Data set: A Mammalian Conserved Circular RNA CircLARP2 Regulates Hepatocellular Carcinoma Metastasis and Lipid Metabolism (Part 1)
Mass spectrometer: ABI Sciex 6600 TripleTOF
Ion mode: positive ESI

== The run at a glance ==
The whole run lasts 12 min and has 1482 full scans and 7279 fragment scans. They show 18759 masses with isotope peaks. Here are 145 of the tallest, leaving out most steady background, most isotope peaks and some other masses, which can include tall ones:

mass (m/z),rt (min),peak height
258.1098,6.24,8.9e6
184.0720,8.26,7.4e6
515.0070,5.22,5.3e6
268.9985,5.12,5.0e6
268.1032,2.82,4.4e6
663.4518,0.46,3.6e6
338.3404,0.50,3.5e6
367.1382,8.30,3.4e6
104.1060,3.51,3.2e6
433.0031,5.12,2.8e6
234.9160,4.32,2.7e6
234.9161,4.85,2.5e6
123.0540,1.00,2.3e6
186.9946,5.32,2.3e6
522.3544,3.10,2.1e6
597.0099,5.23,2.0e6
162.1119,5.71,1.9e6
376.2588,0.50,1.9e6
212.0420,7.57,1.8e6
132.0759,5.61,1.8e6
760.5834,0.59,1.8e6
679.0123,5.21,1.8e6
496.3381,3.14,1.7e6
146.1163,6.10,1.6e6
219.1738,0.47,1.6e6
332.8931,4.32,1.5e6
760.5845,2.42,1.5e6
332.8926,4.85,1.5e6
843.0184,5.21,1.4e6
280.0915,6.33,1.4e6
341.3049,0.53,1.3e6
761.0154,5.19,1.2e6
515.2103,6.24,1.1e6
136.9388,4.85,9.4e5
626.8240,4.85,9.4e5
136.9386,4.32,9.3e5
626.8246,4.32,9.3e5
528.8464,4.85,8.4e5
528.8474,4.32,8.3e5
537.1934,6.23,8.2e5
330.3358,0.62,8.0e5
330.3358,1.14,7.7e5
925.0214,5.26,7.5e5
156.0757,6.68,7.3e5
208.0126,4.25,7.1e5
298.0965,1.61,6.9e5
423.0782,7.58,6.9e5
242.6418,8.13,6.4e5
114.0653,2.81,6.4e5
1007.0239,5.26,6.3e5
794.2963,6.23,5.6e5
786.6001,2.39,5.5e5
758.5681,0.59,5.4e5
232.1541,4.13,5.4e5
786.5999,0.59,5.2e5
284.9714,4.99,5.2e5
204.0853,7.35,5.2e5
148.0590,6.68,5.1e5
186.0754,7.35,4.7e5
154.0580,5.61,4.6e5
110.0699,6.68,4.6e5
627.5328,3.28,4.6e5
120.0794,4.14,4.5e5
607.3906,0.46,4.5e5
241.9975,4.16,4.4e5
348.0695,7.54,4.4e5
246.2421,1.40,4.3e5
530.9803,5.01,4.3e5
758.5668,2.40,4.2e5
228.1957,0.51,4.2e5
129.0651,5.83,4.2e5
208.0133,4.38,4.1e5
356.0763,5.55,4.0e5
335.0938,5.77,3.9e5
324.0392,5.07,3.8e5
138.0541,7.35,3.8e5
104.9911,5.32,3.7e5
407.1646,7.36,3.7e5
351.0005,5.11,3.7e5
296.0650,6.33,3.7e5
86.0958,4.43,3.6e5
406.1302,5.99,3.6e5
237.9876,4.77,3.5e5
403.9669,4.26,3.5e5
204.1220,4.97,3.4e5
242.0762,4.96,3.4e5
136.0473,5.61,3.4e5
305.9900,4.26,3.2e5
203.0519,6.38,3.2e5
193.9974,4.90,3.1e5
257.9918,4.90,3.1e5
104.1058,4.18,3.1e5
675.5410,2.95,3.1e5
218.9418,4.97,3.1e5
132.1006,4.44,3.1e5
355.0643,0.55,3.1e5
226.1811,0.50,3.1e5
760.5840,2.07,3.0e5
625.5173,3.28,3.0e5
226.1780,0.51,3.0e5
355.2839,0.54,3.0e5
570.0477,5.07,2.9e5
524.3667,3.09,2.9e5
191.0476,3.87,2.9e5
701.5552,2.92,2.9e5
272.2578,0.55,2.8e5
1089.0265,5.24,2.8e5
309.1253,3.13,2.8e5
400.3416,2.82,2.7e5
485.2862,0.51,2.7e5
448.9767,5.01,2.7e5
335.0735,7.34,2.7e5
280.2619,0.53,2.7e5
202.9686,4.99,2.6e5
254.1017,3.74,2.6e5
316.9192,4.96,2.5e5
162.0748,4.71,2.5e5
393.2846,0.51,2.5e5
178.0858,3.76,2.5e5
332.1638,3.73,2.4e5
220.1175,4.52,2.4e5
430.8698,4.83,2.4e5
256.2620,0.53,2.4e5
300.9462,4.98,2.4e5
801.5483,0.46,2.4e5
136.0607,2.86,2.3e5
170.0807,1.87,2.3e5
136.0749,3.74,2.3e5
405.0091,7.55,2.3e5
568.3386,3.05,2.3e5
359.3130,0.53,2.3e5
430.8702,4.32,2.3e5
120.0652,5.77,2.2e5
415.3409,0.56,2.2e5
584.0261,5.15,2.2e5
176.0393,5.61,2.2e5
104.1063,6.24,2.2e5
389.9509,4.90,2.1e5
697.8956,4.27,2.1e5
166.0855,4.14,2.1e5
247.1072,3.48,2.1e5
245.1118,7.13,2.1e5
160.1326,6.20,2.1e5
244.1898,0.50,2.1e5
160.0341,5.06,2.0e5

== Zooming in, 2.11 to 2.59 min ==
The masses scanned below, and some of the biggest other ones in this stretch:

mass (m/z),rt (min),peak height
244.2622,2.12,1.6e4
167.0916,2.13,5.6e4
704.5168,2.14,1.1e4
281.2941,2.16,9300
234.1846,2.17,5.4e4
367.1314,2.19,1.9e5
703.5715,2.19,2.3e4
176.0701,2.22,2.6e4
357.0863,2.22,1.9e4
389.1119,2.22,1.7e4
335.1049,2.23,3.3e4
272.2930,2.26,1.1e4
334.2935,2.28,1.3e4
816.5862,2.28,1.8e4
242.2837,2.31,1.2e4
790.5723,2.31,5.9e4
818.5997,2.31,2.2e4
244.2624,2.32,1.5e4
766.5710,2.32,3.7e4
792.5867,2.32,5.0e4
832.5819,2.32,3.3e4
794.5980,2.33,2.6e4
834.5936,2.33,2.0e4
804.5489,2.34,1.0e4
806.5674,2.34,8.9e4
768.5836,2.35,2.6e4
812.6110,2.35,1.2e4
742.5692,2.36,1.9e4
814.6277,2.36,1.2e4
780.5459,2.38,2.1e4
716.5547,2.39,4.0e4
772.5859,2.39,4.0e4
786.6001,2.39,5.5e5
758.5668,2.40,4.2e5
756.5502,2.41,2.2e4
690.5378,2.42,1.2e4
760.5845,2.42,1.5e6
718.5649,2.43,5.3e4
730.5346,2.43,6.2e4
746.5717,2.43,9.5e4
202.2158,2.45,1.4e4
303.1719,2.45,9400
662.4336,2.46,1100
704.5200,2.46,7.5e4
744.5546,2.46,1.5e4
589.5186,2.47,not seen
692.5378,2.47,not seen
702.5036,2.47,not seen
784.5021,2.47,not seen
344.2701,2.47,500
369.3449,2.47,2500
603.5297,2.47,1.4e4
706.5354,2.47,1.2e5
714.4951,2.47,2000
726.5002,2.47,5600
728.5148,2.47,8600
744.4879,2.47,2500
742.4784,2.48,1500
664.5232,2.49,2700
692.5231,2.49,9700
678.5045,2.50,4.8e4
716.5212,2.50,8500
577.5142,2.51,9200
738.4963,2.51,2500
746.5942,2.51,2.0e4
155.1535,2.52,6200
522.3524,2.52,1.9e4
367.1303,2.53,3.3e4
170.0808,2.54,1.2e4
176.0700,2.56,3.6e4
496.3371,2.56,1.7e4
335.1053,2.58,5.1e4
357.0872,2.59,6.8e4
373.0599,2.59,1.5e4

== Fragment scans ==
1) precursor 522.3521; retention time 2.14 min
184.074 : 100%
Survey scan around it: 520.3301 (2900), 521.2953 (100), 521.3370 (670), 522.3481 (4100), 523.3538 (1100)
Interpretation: Composition C26H53NO7P+; not identified further. Confidence 1.00. Class: Glycerophospholipids.

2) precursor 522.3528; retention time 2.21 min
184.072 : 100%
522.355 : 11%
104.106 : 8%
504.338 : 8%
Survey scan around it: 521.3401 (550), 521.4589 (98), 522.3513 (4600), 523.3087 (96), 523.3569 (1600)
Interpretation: LPC 18:1, C26H52NO7P, [M+H]+; lysophosphatidylcholine by its class-specific fragments.
Fragment ions:
  104.106 C5H14NO+
  184.072 C5H15NO4P+
  522.355 C26H53NO7P+ precursor

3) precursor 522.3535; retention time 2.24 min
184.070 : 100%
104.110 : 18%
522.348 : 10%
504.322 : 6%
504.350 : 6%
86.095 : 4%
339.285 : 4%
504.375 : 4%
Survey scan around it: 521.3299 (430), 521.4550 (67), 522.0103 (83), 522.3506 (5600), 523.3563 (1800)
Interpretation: Composition C26H53NO7P+; not identified further. A better scan would help confirm this.

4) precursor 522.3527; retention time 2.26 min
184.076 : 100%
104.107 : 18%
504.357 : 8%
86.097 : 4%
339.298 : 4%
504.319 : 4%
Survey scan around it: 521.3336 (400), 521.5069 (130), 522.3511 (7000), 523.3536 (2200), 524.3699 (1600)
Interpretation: Composition C26H53NO7P+; not identified further. Confidence 1.00. Class: Glycerophospholipids.
Fragment ions:
  86.097 C5H12N+
  104.107 C5H14NO+
  184.076 C12H10NO+

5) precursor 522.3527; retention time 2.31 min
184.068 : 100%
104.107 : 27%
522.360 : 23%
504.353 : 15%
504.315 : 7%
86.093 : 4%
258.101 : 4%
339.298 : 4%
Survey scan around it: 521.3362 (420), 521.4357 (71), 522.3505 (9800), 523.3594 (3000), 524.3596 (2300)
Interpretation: Composition C26H53NO7P+; not identified further. A better scan would help confirm this. Some main peaks are unassigned, so the spectrum may be mixed.

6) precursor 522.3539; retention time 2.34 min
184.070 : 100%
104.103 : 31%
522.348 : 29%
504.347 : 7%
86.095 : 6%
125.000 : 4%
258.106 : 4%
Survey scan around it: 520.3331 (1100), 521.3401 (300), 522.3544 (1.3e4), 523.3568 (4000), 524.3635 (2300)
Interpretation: Composition C26H53NO7P+; not identified further. A better scan would help confirm this.

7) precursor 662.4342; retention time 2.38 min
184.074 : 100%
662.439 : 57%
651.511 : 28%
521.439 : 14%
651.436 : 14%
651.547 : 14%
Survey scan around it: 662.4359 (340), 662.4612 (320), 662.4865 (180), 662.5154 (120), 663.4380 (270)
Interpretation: Unknown. The spectrum may be mixed.

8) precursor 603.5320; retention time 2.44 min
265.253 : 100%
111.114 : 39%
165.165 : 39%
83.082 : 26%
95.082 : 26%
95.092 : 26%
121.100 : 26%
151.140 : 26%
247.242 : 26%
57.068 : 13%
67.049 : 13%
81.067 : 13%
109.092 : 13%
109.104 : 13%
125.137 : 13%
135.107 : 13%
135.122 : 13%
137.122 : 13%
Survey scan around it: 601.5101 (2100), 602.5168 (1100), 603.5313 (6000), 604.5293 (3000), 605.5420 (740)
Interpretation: Composition C39H71O4+; not identified further. A better scan would help confirm this.

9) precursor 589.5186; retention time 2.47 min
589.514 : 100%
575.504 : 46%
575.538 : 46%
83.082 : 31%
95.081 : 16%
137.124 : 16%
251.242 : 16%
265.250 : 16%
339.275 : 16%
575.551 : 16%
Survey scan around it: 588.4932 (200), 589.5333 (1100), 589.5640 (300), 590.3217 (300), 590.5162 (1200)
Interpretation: Best ion formula, uncertain: C38H69O4+.

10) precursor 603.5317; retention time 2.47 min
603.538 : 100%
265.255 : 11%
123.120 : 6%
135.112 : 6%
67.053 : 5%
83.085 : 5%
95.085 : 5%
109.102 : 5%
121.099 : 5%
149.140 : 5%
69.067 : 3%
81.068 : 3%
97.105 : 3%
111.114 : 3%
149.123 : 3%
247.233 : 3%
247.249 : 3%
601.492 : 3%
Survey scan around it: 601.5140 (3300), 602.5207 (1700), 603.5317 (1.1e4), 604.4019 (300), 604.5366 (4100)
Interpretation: Best ion formula, uncertain: C39H71O4+.

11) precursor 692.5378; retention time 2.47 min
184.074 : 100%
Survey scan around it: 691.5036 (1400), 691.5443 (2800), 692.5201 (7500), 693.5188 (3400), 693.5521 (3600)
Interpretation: Best ion formula, uncertain: C38H77NO7P+. The selected precursor is its M+2 isotope peak. Confidence 0.51.

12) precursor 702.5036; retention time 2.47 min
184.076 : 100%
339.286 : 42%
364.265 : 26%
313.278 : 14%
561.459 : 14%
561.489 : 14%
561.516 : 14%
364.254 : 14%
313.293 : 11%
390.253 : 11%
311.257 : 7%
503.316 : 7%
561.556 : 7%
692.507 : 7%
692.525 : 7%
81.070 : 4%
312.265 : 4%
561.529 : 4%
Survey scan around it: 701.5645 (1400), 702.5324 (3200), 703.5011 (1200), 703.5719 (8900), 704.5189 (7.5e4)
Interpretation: Best ion formula, uncertain: C38H73NO8P+. Confidence 0.76. Class: Glycerophospholipids.
Fragment ions:
  184.076 C12H10NO+
  311.257 C19H35O3+
  364.265 C25H34NO+
  503.316 C26H48O7P+
  561.489 C36H65O4+

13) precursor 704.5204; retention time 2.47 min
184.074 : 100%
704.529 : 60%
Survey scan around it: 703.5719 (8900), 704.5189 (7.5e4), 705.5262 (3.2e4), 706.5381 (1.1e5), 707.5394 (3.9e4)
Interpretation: Lipid PC 30:1 (C38H74NO8P, [M+H]+); chains and positions are not fixed. Confidence 0.98.

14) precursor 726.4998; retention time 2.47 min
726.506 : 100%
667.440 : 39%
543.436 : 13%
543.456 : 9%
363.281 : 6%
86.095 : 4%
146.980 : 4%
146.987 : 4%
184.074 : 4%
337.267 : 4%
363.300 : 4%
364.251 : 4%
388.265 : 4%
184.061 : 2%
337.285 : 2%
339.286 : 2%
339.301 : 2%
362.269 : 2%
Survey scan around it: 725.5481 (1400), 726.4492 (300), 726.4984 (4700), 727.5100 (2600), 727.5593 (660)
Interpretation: Elutes with scan 13, and the two masses fit one molecule, C38H74NO8P, as [M+H]+ there and [M+Na]+ here. The ion is then C38H74NNaO8P+.
Fragment ions:
  86.095 C5H12N+
  184.061 C8H10NO4+
  339.286 C19H40NaO3+
  726.506 C38H74NNaO8P+ precursor

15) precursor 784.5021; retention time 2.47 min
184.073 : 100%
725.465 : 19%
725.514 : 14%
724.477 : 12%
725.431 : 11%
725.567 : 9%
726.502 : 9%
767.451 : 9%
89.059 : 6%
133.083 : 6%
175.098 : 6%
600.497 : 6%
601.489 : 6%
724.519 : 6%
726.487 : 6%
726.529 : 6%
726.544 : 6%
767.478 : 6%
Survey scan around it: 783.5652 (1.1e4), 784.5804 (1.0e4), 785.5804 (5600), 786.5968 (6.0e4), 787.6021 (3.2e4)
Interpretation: Losses from the precursor: C3H9N to 725.431, C2H4O2 to 724.477. Small ions: 89.059 C4H9O2+.

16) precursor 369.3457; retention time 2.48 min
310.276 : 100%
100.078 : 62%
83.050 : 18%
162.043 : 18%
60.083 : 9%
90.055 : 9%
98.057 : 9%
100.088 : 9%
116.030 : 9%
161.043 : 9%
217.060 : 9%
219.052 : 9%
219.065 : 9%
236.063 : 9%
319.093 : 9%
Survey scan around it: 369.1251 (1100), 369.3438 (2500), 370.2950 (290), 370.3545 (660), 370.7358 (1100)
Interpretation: Small ions: 90.055 C3H8NO2+, 83.050 C5H7O+.

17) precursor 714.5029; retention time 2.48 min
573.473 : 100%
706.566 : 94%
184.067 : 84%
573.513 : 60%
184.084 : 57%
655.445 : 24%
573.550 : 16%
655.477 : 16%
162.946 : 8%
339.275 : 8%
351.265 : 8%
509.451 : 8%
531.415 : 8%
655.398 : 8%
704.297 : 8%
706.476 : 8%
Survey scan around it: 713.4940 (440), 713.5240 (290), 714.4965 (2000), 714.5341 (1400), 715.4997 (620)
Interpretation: Best ion formula, uncertain: C39H73NO8P+. A better scan would help confirm this.

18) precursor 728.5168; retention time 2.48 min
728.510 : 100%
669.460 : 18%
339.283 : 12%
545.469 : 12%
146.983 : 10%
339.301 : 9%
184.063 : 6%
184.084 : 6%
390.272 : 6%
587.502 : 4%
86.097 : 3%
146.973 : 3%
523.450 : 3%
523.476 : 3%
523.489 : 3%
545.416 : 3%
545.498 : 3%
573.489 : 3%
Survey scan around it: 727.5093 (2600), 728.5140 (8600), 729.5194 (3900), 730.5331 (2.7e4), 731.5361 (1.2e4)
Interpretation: Losses from the precursor: C2H8NO4P to 587.502. Small ions: 86.097 C5H12N+.

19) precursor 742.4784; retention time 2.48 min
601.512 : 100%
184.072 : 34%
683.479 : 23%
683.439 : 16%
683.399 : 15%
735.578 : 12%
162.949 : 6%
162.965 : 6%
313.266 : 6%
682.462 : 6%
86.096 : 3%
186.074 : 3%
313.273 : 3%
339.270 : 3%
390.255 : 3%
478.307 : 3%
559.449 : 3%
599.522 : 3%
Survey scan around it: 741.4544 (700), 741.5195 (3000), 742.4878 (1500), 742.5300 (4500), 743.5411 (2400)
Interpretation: Likely the lipid PC 30:1 (C38H74NO8P, [M+K]+). This ion alone may not settle the call. Confidence 0.81.
Fragment ions:
  683.399 C35H65KO8P+
  683.439 C36H69KO7P+

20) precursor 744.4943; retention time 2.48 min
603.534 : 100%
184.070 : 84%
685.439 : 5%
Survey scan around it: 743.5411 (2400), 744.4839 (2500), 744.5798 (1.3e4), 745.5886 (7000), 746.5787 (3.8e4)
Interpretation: A weak lead: PC 30:0, C38H76NO8P, [M+K]+. This ion alone may not settle the call. Confidence 0.62.

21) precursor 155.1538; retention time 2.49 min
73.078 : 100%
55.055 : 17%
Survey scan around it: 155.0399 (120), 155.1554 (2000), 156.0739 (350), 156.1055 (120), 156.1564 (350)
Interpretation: Composition C9H19N2+; not identified further. A better scan would help confirm this. Some main peaks are unassigned, so the spectrum may be mixed.

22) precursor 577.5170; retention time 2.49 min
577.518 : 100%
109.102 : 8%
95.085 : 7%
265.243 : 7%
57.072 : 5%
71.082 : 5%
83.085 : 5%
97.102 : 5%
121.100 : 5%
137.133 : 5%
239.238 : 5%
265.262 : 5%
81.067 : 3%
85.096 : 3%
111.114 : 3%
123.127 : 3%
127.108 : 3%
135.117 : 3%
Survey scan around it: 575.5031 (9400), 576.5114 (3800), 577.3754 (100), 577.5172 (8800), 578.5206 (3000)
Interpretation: Best ion formula, uncertain: C37H69O4+.

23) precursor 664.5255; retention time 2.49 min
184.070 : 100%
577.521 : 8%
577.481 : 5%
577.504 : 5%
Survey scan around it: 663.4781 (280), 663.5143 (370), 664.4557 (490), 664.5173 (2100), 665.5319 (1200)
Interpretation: Best ion formula, uncertain: C36H75NO7P+.

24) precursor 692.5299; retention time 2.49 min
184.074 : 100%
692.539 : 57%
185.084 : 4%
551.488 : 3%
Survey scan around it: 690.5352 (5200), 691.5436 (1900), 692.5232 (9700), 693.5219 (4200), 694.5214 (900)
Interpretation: Ranked ion formulas (unconfirmed): C37H74NO10+ 0.13.

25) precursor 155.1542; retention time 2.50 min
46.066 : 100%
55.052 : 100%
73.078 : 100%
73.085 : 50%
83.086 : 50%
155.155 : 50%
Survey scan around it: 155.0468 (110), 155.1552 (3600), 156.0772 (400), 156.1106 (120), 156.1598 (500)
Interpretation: C9H19N2+; most likely C9H18N2 as [M+H]+. No structure assigned. Some main peaks are unassigned, so the spectrum may be mixed.

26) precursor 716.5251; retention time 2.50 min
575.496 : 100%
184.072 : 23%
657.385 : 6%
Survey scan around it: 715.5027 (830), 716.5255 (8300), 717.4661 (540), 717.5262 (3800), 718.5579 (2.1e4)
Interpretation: PE 34:2, C39H74NO8P, [M+H]+; phosphatidylethanolamine by its class-specific fragments.

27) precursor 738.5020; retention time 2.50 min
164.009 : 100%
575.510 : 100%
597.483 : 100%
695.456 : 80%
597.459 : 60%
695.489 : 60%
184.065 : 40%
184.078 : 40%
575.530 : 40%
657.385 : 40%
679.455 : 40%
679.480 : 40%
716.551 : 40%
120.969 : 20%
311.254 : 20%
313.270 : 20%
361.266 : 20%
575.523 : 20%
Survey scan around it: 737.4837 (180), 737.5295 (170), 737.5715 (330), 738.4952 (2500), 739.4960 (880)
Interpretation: Best ion formula, uncertain: C39H74NNaO8P+. Confidence 0.71.
Fragment ions:
  120.969 C2H2O4P+
  311.254 C17H36NaO3+
  597.483 C37H66NaO4+
  695.456 C37H69NaO8P+

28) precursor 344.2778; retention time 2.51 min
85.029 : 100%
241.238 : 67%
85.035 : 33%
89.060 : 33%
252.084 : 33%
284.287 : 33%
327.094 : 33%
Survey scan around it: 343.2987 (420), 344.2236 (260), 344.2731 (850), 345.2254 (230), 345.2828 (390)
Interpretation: Best ion formula, uncertain: C19H38NO4+.

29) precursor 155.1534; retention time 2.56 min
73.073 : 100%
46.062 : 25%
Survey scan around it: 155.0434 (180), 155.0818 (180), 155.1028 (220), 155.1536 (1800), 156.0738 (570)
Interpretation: Composition C9H19N2+; not identified further. A better scan would help confirm this. Some main peaks are unassigned, so the spectrum may be mixed.

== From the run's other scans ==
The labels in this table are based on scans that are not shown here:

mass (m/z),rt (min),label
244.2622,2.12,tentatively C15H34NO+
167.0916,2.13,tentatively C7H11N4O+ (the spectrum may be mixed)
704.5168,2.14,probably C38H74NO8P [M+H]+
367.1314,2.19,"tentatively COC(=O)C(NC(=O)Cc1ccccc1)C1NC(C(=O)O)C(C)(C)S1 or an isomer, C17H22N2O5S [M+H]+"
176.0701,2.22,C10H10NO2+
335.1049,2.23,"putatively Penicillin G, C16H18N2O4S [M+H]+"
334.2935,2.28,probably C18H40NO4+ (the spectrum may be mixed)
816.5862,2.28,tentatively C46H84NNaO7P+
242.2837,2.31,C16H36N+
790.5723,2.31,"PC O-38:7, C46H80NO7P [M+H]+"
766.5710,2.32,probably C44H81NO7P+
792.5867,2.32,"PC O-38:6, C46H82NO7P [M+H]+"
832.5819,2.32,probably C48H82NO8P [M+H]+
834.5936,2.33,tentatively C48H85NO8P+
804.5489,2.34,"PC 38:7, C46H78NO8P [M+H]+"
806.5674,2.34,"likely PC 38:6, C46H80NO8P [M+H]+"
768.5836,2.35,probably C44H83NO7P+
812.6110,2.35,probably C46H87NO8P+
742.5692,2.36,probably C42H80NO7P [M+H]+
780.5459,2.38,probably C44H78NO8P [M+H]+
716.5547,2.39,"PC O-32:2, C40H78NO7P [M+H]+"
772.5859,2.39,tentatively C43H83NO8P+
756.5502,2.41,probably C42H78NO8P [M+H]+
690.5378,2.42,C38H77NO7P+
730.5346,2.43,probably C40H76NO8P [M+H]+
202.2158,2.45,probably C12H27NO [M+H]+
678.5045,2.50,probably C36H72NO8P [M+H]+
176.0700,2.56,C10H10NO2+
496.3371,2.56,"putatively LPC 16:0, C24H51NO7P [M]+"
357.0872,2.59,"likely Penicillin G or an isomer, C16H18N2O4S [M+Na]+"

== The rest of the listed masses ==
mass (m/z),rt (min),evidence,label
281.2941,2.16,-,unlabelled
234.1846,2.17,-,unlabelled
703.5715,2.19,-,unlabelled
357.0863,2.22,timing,probably [M+Na]+ of the molecule that gives 335.1049 (putatively Penicillin G)
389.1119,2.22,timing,probably [M+Na]+ of the molecule that gives 367.1314 (C17H22N2O5S)
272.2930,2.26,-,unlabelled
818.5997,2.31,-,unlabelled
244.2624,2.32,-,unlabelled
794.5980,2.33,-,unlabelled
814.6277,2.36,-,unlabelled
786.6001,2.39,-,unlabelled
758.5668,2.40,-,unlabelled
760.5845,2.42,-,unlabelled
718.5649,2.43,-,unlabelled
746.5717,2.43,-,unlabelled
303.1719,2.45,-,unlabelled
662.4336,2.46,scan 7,unlabelled
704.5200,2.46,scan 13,"PC 30:1, C38H74NO8P [M+H]+"
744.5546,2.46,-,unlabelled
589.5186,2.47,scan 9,"tentatively C38H69O4+ (not in the survey scan, so doubtful)"
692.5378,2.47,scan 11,"perhaps an isotope peak of C38H77NO7P+ (not in the survey scan, so doubtful)"
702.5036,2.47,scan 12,"tentatively C38H73NO8P+ (not in the survey scan, so doubtful)"
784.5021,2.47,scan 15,unlabelled
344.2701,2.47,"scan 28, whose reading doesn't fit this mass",unlabelled
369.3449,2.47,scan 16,unlabelled
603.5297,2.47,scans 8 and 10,probably C39H71O4+
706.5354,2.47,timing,probably [M+H]+ of the molecule that gives 744.4879 (tentatively PC 30:0)
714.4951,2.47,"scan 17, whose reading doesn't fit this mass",unlabelled
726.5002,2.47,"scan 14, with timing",probably [M+Na]+ of the molecule that gives 704.5200 (PC 30:1)
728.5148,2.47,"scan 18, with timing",probably [M+Na]+ of the molecule that gives 744.4879 (tentatively PC 30:0)
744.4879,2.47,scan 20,"tentatively PC 30:0, C38H76NO8P [M+K]+"
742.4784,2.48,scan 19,"likely PC 30:1, C38H74NO8P [M+K]+"
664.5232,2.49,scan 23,tentatively C36H75NO7P+
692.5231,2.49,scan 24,unlabelled
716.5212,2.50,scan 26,"PE 34:2, C39H74NO8P [M+H]+"
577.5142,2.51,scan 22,tentatively C37H69O4+
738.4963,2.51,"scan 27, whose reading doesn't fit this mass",unlabelled
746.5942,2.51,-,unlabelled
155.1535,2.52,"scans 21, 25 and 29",probably C9H18N2 [M+H]+ (the spectrum may be mixed)
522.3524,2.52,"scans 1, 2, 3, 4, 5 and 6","LPC 18:1, C26H52NO7P [M+H]+"
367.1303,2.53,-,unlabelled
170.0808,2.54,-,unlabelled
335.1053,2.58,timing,probably [M+H]+ of the molecule that gives 357.0872 (likely Penicillin G or an isomer)
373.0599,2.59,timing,probably [M+K]+ of the molecule that gives 357.0872 (likely Penicillin G or an isomer)

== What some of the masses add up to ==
- At 2.19 min, 2 masses probably come from one molecule, tentatively COC(=O)C(NC(=O)Cc1ccccc1)C1NC(C(=O)O)C(C)(C)S1 or an isomer (C17H22N2O5S): 367.1314 [M+H]+ and 389.1119 [M+Na]+.
- At 2.23 min, 2 masses probably come from one molecule, putatively Penicillin G (C16H18N2O4S): 335.1049 [M+H]+ and 357.0863 [M+Na]+.
- At 2.46 min, 2 masses probably come from one molecule, PC 30:1 (C38H74NO8P): 704.5200 [M+H]+ and 726.5002 [M+Na]+.
- At 2.47 min, 3 masses probably come from one molecule, tentatively PC 30:0 (C38H76NO8P): 744.4879 [M+K]+, 706.5354 [M+H]+ and 728.5148 [M+Na]+.
- At 2.59 min, 3 masses probably come from one molecule, likely Penicillin G or an isomer (C16H18N2O4S): 357.0872 [M+Na]+, 335.1053 [M+H]+ and 373.0599 [M+K]+.